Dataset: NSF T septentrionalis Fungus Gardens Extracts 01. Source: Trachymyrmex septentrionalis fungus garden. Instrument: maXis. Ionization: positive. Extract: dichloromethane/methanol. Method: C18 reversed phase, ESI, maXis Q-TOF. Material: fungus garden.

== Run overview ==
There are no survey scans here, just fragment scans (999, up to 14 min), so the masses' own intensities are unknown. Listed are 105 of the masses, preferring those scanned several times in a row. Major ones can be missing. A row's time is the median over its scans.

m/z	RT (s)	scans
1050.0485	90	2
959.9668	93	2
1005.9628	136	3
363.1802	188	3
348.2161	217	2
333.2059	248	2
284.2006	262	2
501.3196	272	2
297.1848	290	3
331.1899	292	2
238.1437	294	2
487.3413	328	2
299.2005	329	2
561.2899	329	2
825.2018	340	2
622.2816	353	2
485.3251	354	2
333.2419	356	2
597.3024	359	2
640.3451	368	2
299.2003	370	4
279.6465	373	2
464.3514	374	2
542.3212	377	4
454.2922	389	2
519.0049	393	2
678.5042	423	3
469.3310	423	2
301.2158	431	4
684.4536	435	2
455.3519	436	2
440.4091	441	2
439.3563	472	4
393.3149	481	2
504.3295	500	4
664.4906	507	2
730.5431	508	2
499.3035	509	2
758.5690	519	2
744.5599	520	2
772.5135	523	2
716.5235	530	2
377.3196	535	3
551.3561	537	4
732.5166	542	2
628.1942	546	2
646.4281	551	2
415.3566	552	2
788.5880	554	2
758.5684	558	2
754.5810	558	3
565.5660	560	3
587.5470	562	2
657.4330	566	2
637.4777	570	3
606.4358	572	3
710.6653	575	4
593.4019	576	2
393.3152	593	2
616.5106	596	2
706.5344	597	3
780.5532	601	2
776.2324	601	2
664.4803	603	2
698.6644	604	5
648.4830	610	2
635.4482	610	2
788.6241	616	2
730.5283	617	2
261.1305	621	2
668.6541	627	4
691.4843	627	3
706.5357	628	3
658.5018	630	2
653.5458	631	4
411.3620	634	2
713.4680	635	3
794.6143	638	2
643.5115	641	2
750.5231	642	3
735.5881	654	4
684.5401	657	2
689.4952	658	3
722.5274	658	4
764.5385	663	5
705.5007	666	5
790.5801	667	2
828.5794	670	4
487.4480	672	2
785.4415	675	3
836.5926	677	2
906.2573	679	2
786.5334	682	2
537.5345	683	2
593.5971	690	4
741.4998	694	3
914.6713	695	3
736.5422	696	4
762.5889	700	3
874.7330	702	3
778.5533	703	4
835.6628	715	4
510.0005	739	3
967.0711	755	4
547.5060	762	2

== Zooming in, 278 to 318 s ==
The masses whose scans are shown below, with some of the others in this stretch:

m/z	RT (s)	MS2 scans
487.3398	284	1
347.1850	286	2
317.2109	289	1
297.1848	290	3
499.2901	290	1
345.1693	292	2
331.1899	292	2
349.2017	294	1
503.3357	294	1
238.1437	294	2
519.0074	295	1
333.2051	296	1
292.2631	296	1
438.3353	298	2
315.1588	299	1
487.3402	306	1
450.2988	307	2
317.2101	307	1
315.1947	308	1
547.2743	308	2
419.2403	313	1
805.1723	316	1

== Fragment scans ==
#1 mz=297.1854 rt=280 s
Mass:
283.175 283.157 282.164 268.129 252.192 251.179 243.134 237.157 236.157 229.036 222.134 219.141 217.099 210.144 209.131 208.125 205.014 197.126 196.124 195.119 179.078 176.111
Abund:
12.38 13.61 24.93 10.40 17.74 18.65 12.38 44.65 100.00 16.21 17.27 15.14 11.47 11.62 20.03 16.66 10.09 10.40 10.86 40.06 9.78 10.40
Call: Mass differences fit CH2O2 to 251.179. Best ion formula, uncertain: C20H25O2+. Another ion of the same compound would help confirm this.

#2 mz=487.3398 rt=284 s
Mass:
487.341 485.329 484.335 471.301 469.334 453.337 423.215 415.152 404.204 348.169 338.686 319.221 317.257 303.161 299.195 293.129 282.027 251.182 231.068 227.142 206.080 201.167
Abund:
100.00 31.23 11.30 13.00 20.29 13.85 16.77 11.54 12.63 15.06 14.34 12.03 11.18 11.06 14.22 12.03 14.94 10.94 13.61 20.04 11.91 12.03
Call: Best ion formula, uncertain: C30H47O5+. This scan alone may not settle the call. Some main peaks are unassigned, so the spectrum may be mixed.

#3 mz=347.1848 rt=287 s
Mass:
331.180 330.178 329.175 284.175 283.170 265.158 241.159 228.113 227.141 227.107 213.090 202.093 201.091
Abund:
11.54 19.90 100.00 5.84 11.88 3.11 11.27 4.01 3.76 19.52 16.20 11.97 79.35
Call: Peaks explained: 329.175 C20H25O4+, 283.170 C19H23O2+, 241.159 C17H21O+, 227.107 C15H15O2+, 213.090 C14H13O2+, 201.091 C13H13O2+. C20H27O5+; most likely C20H26O5 as [M+H]+. No structure assigned. Class: Prenol lipids.
Chance of each structure for C20H26O5 [M+H]+:
- CC(O)(CO)c1ccc2c(c1)C(=O)CC1C(C)(C(=O)O)CCCC21C, p=0.44
- none of these, p=0.56

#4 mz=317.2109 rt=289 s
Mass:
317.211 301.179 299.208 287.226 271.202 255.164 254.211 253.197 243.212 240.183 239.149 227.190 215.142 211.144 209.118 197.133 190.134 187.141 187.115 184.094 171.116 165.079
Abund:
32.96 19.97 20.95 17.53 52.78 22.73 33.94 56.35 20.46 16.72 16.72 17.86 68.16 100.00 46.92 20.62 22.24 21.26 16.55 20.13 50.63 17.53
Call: Mass differences fit C2H2O3 to 243.212. Peaks explained: 301.179 C19H25O3+, 243.212 C18H27+, 215.142 C15H19O+, 209.118 C12H17O3+, 197.133 C15H17+, 171.116 C13H15+. C20H29O3+; most likely C20H28O3 as [M+H]+. No structure assigned. Some main peaks are unassigned, so the spectrum may be mixed.

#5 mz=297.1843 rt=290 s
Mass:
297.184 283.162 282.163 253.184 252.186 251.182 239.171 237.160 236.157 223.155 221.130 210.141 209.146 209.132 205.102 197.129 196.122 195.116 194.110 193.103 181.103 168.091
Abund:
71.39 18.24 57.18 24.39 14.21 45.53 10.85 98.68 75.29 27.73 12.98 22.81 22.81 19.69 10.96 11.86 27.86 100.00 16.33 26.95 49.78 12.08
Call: Best ion formula, uncertain: C20H25O2+. Another ion of the same compound would help confirm this.

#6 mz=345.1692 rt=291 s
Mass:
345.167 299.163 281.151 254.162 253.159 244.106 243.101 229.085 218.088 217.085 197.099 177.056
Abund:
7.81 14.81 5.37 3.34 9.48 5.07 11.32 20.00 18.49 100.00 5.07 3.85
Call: Fragments: 229.085 C14H13O3+, 217.085 C13H13O3+. C20H25O5+; most likely C20H24O5 as [M+H]+. No structure assigned. Class: Prenol lipids.
Chance of each structure for C20H24O5 [M+H]+:
- CC(C(=O)O)c1ccc2c(c1)C(=O)CC1C(C)(C(=O)O)CCCC21C (in silico), p=0.19
- CC1(C(=O)O)CCCC2(C)C3=C(CCC12)C(=O)C1=C(CC3)C(=O)OC1, p=0.05
- none of these, p=0.76

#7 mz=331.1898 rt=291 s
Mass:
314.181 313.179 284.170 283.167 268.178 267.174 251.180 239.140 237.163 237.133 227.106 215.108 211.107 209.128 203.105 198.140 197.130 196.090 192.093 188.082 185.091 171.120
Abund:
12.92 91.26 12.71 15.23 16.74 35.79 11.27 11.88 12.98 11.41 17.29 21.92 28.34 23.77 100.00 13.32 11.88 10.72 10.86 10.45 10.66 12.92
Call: Mass differences fit H2O to 313.179, CH2O2 + H2O to 267.174. Assigned product ions: 313.179 C20H25O3+, 267.174 C19H23O+, 237.163 C18H21+, 227.106 C15H15O2+. C20H27O4+; most likely C20H26O4 as [M+H]+. No structure assigned.

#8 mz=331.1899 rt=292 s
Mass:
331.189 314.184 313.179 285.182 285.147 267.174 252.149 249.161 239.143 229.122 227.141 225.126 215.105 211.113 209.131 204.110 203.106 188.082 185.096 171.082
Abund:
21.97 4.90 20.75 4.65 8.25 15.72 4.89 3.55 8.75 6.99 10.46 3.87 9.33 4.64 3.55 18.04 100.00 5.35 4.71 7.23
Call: Fragments: 313.179 C20H25O3+, 285.147 C18H21O3+, 267.174 C19H23O+, 239.143 C17H19O+, 215.105 C14H15O2+, 203.106 C13H15O2+. Composition C20H27O4+; not identified further. Class: Prenol lipids.

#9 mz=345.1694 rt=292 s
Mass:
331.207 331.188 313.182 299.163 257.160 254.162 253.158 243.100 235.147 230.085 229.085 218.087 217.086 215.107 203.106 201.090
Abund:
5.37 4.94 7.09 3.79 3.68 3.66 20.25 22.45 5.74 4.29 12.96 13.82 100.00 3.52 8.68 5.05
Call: Fragments: 253.158 C18H21O+, 243.100 C15H15O3+, 217.086 C13H13O3+. Composition C20H25O5+; not identified further. Class: Prenol lipids.

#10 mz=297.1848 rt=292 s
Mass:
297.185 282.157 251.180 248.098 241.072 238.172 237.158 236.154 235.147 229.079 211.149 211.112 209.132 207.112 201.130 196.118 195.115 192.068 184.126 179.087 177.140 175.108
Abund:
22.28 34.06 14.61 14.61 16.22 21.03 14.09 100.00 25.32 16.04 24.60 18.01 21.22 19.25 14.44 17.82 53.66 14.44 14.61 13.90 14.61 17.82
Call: Mass differences fit CH2O2 to 251.180. Best ion formula, uncertain: C20H25O2+.

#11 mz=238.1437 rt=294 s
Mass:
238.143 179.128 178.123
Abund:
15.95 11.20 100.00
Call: Mass differences fit C2H4O2 to 178.123. C13H20NO3+; most likely C13H19NO3 as [M+H]+. No structure assigned.

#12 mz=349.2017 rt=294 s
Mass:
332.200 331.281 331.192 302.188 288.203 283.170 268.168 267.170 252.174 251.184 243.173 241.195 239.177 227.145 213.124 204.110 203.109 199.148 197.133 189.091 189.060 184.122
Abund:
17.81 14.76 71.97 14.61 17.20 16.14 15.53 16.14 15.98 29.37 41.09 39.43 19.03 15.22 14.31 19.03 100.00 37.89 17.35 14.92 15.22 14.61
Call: Mass differences fit H2O to 331.192. Composition C20H29O5+; not identified further. This scan alone may not settle the call.

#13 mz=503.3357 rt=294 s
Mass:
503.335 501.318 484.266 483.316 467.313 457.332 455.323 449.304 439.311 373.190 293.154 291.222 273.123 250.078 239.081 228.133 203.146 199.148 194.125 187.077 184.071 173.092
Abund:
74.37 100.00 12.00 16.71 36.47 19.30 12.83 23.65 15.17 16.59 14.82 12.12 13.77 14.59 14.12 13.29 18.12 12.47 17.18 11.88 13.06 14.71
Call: Mass differences fit CH2O2 to 457.332, 3 H2O to 449.304. Composition C30H47O6+; not identified further. This scan alone may not settle the call.

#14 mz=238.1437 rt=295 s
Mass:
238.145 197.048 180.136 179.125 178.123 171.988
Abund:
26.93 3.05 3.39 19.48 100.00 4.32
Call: Mass differences fit C2H4O2 to 178.123. Best ion formula, uncertain: C13H20NO3+.

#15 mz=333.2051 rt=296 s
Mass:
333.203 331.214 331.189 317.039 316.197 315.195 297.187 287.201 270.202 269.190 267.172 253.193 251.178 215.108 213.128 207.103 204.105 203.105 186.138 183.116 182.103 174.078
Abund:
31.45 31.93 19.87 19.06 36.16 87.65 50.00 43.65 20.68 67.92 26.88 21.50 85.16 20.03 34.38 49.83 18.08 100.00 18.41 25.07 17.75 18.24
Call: Mass differences fit H2O to 315.195, CH2O2 + H2O to 269.190. Fragment formulas: 315.195 C20H27O3+, 287.201 C19H27O2+, 269.190 C19H25O+. C20H29O4+; most likely C20H28O4 as [M+H]+. No structure assigned.

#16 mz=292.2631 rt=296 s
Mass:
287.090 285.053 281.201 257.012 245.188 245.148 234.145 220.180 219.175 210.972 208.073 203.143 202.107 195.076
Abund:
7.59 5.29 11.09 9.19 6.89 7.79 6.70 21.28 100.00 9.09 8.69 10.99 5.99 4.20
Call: Ranked ion formulas (unconfirmed): C19H34NO+ 0.12.

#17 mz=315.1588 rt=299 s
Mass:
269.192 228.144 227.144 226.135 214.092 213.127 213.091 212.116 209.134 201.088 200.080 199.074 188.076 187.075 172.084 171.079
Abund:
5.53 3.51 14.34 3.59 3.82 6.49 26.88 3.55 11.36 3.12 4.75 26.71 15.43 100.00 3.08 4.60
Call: C19H23O4+; most likely C19H22O4 as [M+H]+. No structure assigned. This scan alone may not settle the call.

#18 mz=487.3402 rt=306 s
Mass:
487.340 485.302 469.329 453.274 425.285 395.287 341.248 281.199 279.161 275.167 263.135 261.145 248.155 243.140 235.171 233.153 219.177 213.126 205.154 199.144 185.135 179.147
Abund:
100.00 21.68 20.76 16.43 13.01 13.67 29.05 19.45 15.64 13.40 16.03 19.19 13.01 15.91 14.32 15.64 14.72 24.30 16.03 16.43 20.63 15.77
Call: Mass differences fit H2O to 469.329. Composition C30H47O5+; not identified further. This scan alone may not settle the call. Some main peaks are unassigned, so the spectrum may be mixed.

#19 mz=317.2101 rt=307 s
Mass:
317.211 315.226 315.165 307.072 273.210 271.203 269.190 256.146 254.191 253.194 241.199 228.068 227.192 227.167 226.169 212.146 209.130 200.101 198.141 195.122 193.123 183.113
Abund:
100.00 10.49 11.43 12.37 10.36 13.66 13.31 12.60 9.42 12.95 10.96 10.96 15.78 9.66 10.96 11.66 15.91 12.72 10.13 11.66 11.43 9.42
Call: Mass differences fit CH2O2 + H2O to 253.194. Peaks explained: 269.190 C19H25O+, 253.194 C19H25+, 193.123 C12H17O2+. Best ion formula, uncertain: C20H29O3+.

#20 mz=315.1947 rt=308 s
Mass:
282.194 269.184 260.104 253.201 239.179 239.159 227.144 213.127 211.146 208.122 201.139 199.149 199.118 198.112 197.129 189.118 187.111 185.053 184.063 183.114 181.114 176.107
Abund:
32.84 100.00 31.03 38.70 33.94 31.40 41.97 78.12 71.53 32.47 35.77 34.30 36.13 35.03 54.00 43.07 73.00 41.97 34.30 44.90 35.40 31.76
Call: Fragments: 213.127 C15H17O+, 187.111 C13H15O+. Composition C20H27O3+; not identified further. Some main peaks are unassigned, so the spectrum may be mixed.

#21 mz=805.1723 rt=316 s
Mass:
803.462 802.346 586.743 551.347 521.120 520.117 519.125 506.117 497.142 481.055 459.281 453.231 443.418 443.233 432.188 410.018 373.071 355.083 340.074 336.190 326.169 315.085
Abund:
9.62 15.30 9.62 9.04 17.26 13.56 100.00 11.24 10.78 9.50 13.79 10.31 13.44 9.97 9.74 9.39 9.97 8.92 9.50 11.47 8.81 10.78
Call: Best ion formula, uncertain: C41H34NaO16+. This scan alone may not settle the call.

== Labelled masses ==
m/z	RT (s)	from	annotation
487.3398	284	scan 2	tentatively C30H47O5+ (the spectrum may be mixed)
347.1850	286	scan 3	probably C20H26O5 [M+H]+
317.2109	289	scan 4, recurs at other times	probably C20H28O3 [M+H]+ (the spectrum may be mixed) (perhaps background, or a peak's tail)
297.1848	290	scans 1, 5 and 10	tentatively C20H25O2+
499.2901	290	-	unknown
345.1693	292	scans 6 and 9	probably C20H24O5 [M+H]+
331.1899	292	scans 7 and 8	probably C20H26O4 [M+H]+
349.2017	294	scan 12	probably C20H29O5+
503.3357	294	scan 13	probably C30H47O6+
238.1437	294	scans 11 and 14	probably C13H19NO3 [M+H]+
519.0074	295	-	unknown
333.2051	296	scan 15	probably C20H28O4 [M+H]+
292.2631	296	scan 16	unknown
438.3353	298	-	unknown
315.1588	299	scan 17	probably C19H22O4 [M+H]+
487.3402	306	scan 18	probably C30H47O5+ (the spectrum may be mixed)
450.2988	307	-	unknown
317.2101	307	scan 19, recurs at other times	tentatively C20H29O3+ (perhaps background, or a peak's tail)
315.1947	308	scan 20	probably C20H27O3+ (the spectrum may be mixed)
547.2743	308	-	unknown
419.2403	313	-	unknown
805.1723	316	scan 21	tentatively C41H34NaO16+